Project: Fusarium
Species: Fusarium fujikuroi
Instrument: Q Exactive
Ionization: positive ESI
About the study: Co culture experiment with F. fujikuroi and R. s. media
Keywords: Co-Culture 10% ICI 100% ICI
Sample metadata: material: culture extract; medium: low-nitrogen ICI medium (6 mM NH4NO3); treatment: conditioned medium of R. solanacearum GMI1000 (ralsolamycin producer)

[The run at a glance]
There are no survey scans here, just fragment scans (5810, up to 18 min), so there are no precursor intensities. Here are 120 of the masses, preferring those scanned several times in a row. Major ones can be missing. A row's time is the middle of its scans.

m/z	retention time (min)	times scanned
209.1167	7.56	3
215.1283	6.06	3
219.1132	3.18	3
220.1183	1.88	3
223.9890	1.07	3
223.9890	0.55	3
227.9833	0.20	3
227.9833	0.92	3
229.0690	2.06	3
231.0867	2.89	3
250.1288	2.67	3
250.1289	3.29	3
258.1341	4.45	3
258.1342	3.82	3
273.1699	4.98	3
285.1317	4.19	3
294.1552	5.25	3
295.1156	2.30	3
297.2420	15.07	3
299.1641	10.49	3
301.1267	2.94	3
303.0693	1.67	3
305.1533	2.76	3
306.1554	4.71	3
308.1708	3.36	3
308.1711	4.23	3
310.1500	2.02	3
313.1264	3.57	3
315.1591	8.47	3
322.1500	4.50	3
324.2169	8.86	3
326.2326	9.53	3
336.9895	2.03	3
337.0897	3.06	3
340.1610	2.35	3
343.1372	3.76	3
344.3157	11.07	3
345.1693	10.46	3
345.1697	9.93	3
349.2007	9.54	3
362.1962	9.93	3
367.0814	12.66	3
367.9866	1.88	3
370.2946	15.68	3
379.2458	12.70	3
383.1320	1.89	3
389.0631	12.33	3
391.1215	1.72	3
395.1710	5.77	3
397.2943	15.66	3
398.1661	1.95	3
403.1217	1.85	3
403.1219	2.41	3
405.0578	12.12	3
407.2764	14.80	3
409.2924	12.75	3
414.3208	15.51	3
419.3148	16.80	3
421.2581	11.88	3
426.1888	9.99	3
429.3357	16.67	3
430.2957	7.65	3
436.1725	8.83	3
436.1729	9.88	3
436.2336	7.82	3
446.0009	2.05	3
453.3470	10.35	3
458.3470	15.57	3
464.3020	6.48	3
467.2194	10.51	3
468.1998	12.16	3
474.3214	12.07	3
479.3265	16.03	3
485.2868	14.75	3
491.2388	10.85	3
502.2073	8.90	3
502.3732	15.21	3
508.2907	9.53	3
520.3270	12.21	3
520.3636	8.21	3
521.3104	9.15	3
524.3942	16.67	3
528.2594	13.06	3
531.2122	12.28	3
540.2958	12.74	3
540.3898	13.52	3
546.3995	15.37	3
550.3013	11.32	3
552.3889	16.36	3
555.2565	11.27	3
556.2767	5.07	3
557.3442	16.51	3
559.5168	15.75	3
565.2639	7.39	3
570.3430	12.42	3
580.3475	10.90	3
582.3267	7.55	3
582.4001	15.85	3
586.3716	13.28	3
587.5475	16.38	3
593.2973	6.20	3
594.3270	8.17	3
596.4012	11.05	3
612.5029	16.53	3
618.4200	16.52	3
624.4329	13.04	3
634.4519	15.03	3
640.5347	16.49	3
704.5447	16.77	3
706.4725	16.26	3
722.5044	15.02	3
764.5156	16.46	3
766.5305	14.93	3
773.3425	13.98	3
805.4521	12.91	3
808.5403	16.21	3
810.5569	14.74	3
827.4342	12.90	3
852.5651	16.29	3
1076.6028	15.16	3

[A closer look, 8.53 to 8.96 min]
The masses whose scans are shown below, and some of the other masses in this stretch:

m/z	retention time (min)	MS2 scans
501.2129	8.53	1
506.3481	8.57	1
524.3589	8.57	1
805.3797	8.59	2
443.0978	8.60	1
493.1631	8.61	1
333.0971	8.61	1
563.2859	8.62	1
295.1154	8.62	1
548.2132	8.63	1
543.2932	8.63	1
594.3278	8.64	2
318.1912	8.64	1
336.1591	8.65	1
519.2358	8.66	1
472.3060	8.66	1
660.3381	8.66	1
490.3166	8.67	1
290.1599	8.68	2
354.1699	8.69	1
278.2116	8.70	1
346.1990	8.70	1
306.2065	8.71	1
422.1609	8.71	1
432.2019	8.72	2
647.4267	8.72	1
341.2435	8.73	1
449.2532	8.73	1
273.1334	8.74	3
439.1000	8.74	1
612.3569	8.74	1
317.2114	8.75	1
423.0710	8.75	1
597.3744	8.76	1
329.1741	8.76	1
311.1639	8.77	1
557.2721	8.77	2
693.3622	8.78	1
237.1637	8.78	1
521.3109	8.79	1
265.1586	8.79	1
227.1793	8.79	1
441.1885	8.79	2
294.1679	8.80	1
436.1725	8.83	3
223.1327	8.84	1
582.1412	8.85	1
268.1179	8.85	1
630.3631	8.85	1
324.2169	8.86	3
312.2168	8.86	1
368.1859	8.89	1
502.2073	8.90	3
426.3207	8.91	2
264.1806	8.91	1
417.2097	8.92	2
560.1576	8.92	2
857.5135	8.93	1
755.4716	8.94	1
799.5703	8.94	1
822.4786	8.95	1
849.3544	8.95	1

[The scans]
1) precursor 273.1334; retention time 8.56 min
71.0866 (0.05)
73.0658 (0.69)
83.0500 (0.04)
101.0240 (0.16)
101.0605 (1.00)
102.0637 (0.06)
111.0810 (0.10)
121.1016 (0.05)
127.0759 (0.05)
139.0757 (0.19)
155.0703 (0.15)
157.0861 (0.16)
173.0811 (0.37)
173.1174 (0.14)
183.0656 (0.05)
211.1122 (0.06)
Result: Composition C13H21O6+; not identified further. This ion alone may not settle the call. Confidence 0.91.

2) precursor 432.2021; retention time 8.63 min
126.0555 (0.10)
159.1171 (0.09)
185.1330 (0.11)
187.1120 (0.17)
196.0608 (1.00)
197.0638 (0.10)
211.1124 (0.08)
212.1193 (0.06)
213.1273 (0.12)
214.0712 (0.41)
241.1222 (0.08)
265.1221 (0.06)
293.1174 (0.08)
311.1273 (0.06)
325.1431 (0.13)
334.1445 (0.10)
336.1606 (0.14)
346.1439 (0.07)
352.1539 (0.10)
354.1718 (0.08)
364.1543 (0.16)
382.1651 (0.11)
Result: Likely calcium adduct ion: CaC17H34N3O7+. Confidence 0.56.

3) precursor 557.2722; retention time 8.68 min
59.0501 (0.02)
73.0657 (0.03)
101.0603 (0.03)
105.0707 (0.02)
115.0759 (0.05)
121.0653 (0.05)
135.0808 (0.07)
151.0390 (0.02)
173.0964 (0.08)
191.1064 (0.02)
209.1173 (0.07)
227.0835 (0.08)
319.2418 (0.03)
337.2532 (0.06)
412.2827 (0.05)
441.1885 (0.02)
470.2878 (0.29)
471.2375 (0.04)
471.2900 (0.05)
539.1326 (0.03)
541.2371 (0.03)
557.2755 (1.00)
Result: Fragments with one fitting formula: 115.0759 C6H11O2+, 105.0707 C8H9+, 101.0603 C5H9O2+, 73.0657 C4H9O+, 59.0501 C3H7O+. Tentative formulas, best first: C29H42NaO9+, score 0.17.

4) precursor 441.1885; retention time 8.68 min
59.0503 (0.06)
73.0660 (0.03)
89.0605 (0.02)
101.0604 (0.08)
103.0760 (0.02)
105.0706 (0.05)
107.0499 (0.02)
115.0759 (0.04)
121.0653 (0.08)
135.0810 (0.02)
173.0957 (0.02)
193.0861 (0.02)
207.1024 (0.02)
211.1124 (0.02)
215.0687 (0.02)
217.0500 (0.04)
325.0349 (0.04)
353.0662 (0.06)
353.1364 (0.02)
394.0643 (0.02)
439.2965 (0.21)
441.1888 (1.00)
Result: Fragments with one fitting formula: 115.0759 C6H11O2+, 107.0499 C7H7O+, 105.0706 C8H9+, 103.0760 C5H11O2+, 101.0604 C5H9O2+.

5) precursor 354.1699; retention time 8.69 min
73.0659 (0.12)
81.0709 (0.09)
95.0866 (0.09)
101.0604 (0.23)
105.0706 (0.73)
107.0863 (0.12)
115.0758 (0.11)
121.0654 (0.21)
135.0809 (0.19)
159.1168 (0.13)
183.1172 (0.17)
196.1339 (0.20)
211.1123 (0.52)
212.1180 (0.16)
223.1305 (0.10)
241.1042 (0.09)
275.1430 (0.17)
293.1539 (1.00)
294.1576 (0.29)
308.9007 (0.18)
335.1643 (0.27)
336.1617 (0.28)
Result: Composition C21H24NO4+; not identified further. Confidence 0.99.

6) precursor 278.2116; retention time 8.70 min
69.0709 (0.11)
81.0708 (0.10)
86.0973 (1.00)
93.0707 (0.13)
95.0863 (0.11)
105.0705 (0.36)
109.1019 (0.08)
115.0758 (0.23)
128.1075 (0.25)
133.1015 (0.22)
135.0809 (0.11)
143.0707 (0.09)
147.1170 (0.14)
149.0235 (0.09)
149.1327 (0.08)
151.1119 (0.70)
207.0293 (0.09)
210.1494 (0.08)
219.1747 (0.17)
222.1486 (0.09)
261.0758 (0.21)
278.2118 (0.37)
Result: Composition C17H28NO2+; not identified further. Confidence 0.99.

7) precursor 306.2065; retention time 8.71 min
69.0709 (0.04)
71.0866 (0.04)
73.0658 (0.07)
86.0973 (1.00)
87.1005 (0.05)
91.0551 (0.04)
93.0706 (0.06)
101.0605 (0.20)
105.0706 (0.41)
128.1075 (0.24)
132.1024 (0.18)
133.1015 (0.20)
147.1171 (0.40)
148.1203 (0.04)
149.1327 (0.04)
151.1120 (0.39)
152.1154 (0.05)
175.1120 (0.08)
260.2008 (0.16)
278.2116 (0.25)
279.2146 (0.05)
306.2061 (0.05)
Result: Composition C18H28NO3+; not identified further. Confidence 1.00.

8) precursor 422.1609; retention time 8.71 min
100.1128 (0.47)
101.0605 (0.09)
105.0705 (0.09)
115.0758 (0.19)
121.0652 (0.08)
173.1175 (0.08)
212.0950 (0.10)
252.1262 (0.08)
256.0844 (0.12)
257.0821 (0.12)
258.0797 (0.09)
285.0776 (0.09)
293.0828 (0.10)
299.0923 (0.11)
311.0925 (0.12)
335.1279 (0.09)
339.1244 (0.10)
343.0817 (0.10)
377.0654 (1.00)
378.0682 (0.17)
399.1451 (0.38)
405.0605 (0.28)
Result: Fragments with one fitting formula: 115.0758 C6H11O2+, 105.0705 C8H9+, 101.0605 C5H9O2+, 100.1128 C6H14N+.

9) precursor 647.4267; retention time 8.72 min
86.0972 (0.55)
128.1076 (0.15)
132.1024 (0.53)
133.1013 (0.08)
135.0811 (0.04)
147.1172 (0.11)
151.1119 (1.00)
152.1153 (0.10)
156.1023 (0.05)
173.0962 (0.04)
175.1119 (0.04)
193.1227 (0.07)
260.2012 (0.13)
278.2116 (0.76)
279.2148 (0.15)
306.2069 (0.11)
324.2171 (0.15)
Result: Composition C36H59N2O8+; not identified further. Confidence 1.00.

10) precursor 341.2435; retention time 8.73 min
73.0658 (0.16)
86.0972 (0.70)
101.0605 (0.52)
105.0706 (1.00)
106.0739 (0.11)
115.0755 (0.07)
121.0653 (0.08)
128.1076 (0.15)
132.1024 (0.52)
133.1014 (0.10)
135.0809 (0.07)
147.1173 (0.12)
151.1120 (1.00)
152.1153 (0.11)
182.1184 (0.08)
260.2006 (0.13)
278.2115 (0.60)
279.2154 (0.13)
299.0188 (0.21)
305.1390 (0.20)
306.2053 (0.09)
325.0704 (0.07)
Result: [M+NH4]+ of C18H29NO4; probably JA-L-Ile, CCC=CCC1C(=O)CCC1CC(=O)NC(C(=O)O)C(C)CC or a near isomer. Confidence 0.82. Class: Carboxylic acids and derivatives.
Structure candidates for C18H29NO4 [M+NH4]+, most likely first:
JA-L-Ile, CCC=CCC1C(=O)CCC1CC(=O)NC(C(=O)O)C(C)CC, p=31%
CCC=CCC1C(=O)CCC1CC(=O)NC(CC(C)C)C(=O)O, p=6%
none of these, p=63%

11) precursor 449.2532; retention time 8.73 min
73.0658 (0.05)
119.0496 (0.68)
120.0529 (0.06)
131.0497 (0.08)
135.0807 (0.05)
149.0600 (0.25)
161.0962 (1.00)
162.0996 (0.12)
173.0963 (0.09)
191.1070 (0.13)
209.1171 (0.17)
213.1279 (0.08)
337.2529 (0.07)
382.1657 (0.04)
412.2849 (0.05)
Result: Tentative composition C25H37O7+. Confidence 0.65.

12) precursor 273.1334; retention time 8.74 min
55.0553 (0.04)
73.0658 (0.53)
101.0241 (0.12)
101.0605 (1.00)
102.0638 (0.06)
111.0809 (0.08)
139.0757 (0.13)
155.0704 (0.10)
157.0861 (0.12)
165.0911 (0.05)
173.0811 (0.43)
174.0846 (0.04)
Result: Tentative composition C13H21O6+. This ion alone may not settle the call. Confidence 0.89.

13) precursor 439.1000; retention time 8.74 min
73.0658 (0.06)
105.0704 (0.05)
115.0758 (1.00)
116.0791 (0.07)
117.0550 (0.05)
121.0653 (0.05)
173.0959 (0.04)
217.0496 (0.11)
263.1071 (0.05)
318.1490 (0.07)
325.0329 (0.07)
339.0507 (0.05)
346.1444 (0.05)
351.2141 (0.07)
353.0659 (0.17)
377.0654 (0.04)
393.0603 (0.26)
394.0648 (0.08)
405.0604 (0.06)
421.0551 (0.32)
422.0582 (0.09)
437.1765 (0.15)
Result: Mass differences fit C2H6O to 393.0603. Fragments with one fitting formula: 115.0758 C6H11O2+, 105.0704 C8H9+, 73.0658 C4H9O+.

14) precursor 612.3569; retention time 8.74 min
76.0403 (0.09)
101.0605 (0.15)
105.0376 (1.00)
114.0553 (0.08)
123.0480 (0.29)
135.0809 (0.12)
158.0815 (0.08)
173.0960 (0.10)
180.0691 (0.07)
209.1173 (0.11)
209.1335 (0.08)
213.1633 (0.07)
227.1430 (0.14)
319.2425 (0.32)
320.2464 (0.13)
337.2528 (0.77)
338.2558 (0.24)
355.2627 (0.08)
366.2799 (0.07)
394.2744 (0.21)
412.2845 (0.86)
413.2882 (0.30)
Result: Fragments with one fitting formula: 114.0553 C5H8NO2+, 101.0605 C5H9O2+, 76.0403 C2H6NO2+. Tentative formulas, best first: C32H54NO8S+, score 0.10.

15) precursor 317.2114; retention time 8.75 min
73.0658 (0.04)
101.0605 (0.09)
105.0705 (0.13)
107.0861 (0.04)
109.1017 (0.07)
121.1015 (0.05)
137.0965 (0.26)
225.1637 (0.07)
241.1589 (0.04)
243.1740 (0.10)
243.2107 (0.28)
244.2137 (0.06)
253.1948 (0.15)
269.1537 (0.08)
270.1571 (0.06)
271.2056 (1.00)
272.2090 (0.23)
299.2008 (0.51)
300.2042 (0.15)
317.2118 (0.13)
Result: Composition C20H29O3+; not identified further. Confidence 0.99.

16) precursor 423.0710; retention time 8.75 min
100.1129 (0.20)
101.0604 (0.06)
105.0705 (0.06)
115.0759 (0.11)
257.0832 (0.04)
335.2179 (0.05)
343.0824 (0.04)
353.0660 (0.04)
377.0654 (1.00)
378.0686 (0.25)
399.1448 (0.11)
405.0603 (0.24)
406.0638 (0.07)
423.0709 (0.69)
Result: Likely formula C22H14O9 ([M+H]+, ion C22H15O9+). Confidence 0.91.
Structure candidates for C22H14O9 [M+H]+, most likely first:
Aurintricarboxylic acid, O=C(O)C1=CC(=C(c2ccc(O)c(C(=O)O)c2)c2ccc(O)c(C(=O)O)c2)C=CC1=O, p=20%
none of these, p=80%

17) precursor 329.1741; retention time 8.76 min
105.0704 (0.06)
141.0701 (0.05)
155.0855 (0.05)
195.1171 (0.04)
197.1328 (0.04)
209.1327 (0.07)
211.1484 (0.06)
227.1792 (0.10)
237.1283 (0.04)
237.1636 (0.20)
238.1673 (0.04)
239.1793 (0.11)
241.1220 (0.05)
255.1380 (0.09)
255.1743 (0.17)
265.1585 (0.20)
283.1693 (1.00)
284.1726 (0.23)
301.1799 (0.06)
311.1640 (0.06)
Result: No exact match. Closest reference: Gibberellin A12, C=C1CC23CC1CCC2C1(C)CCCC(C)(C(=O)O)C1C3C(=O)O ([M+H]+ 333.2060), shifted by -4.0313 (-H4). So [M+H]+ of C20H24O4. The scaffold is a hypothesis.

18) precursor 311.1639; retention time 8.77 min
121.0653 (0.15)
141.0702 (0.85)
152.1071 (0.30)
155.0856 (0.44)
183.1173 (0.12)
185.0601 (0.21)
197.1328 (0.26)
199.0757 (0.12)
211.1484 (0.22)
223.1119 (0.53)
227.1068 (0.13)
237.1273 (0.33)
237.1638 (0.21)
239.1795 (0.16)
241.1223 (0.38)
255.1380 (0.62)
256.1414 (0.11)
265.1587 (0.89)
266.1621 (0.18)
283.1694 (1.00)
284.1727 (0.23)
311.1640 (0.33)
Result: Appears at about the same time as scan 17, and together they fit one molecule, C20H24O4, as [M+H]+ there and [M+H-H2O]+ here. So this ion is probably C20H23O3+.

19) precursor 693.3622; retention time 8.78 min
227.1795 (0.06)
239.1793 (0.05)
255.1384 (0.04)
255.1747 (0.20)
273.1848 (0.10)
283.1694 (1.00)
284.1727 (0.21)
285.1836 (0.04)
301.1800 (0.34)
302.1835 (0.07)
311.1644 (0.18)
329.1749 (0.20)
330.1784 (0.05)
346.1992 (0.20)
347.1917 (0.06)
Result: Composition C40H53O10+; not identified further. Confidence 0.96.
Structure candidates for C20H26O5 [2M+H]+, most likely first:
Gibberellin A44, C=C1CC23CC1(O)CCC2C12CCCC(C)(C(=O)OC1)C2C3C(=O)O, p=10%
none of these, p=90%

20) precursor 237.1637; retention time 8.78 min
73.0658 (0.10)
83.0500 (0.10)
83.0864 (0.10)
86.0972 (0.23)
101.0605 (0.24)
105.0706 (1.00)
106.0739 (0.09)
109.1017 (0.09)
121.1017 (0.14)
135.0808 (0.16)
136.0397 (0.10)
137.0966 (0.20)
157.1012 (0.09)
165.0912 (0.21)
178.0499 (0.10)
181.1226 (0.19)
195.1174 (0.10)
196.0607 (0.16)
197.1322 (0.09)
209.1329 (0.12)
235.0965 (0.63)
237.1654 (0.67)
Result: Mass differences fit C2H4 to 209.1329. Fragments with one fitting formula: 121.1017 C9H13+, 105.0706 C8H9+, 86.0972 C5H12N+, 83.0864 C6H11+, 73.0658 C4H9O+. Possible markers: 86.0972 (leucine or isoleucine immonium).

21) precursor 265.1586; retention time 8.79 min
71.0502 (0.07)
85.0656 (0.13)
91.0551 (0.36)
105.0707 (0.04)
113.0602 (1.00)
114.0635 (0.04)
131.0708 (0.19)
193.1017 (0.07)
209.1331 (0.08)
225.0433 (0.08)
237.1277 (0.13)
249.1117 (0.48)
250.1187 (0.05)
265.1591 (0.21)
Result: Mass differences fit C2H4 to 237.1277. Composition C19H21O+; not identified further. This ion alone may not settle the call. Some main peaks are unassigned, so the spectrum may be mixed.

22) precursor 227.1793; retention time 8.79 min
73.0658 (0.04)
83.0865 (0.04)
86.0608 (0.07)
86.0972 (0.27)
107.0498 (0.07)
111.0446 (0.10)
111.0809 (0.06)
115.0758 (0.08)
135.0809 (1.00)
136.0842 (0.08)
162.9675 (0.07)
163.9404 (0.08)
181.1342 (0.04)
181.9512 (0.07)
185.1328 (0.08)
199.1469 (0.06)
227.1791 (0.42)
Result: Unknown.

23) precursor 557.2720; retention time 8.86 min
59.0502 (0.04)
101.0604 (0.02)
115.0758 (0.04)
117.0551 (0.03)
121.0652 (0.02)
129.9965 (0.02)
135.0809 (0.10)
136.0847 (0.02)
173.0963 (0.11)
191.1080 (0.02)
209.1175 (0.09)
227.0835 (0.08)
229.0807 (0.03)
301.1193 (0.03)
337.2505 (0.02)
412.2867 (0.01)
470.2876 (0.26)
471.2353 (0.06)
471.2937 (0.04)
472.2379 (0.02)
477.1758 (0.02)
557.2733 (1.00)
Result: Fragments with one fitting formula: 117.0551 C5H9O3+, 115.0758 C6H11O2+, 101.0604 C5H9O2+, 59.0502 C3H7O+.

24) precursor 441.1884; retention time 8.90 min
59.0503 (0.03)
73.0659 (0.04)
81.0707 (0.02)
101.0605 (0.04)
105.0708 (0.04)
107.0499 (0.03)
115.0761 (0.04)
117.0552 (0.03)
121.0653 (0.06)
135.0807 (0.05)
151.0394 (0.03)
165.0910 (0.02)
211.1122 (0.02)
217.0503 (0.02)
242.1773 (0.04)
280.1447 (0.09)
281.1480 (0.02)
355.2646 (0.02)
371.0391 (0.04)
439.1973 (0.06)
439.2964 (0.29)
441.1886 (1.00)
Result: Fragments with one fitting formula: 117.0552 C5H9O3+, 115.0761 C6H11O2+, 105.0708 C8H9+, 101.0605 C5H9O2+, 73.0659 C4H9O+.

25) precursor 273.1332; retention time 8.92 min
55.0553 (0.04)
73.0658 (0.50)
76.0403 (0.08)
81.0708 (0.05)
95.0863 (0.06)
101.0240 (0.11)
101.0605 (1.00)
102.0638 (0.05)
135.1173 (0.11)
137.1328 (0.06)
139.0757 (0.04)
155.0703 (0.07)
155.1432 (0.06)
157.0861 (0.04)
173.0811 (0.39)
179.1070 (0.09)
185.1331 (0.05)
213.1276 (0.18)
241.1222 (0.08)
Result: Tentative composition C13H21O6+. This ion alone may not settle the call. Confidence 0.71.

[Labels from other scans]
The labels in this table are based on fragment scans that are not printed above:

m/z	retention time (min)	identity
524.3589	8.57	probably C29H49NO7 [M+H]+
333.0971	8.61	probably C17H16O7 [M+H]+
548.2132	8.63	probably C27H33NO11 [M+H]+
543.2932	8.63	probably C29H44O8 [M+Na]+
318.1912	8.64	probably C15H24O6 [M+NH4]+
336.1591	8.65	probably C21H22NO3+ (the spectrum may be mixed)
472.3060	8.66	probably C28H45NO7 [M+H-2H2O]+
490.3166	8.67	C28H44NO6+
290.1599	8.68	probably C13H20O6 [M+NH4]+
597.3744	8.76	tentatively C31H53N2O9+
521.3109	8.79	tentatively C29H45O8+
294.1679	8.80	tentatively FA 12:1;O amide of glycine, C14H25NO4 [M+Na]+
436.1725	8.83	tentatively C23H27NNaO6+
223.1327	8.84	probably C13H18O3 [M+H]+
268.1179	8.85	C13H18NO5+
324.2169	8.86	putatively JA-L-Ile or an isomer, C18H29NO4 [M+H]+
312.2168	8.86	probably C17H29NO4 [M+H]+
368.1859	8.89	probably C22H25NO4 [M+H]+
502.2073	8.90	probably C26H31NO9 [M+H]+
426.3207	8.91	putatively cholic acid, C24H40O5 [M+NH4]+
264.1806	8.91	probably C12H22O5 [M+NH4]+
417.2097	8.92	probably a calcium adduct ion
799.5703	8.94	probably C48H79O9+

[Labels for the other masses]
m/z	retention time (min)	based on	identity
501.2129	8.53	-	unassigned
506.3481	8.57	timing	probably [M+H-H2O]+ of the molecule that gives 524.3589 (C29H49NO7)
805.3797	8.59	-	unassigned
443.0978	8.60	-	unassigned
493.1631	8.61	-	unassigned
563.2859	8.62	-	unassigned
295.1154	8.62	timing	probably [M+Na]+ of the molecule that gives 290.1599 (C13H20O6)
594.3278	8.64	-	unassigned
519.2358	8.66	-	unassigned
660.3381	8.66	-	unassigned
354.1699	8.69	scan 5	C21H24NO4+
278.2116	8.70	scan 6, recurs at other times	C17H28NO2+ (perhaps background, or a peak's tail)
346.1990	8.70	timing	probably [M+Na]+ of the molecule that gives 341.2435 (likely JA-L-Ile or an isomer)
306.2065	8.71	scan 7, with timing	probably [M+H-H2O]+ of the molecule that gives 341.2435 (likely JA-L-Ile or an isomer)
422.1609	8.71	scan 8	unassigned
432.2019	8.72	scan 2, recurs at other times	probably a calcium adduct ion (perhaps background, or a peak's tail)
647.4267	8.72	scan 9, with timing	probably [2M+H]+ of the molecule that gives 341.2435 (likely JA-L-Ile or an isomer)
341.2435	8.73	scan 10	likely JA-L-Ile or an isomer, C18H29NO4 [M+NH4]+
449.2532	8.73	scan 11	tentatively C25H37O7+
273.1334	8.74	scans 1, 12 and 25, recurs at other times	probably C13H21O6+ (perhaps background, or a peak's tail)
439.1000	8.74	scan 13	unassigned
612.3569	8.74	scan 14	unassigned
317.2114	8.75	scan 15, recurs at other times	C20H29O3+ (perhaps background, or a peak's tail)
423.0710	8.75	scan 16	probably C22H14O9 [M+H]+
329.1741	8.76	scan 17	probably C20H24O4 [M+H]+
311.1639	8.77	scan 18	C20H23O3+
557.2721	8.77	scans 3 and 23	unassigned
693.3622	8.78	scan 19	C40H53O10+
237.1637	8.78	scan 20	unassigned
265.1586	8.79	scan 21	probably C19H21O+ (the spectrum may be mixed)
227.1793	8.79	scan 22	unassigned
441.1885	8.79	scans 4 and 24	unassigned
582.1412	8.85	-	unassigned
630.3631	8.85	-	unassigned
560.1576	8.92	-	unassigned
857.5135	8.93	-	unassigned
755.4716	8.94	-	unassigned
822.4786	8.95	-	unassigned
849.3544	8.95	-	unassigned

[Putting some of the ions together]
- At 8.57 min, 2 masses probably come from one molecule, C29H49NO7: 524.3589 [M+H]+ and 506.3481 [M+H-H2O]+.
- At 8.68 min, 2 masses probably come from one molecule, C13H20O6: 290.1599 [M+NH4]+ and 295.1154 [M+Na]+.
- At 8.73 min, 4 masses probably come from one molecule, likely JA-L-Ile or an isomer (C18H29NO4): 341.2435 [M+NH4]+, 346.1990 [M+Na]+, 306.2065 [M+H-H2O]+ and 647.4267 [2M+H]+.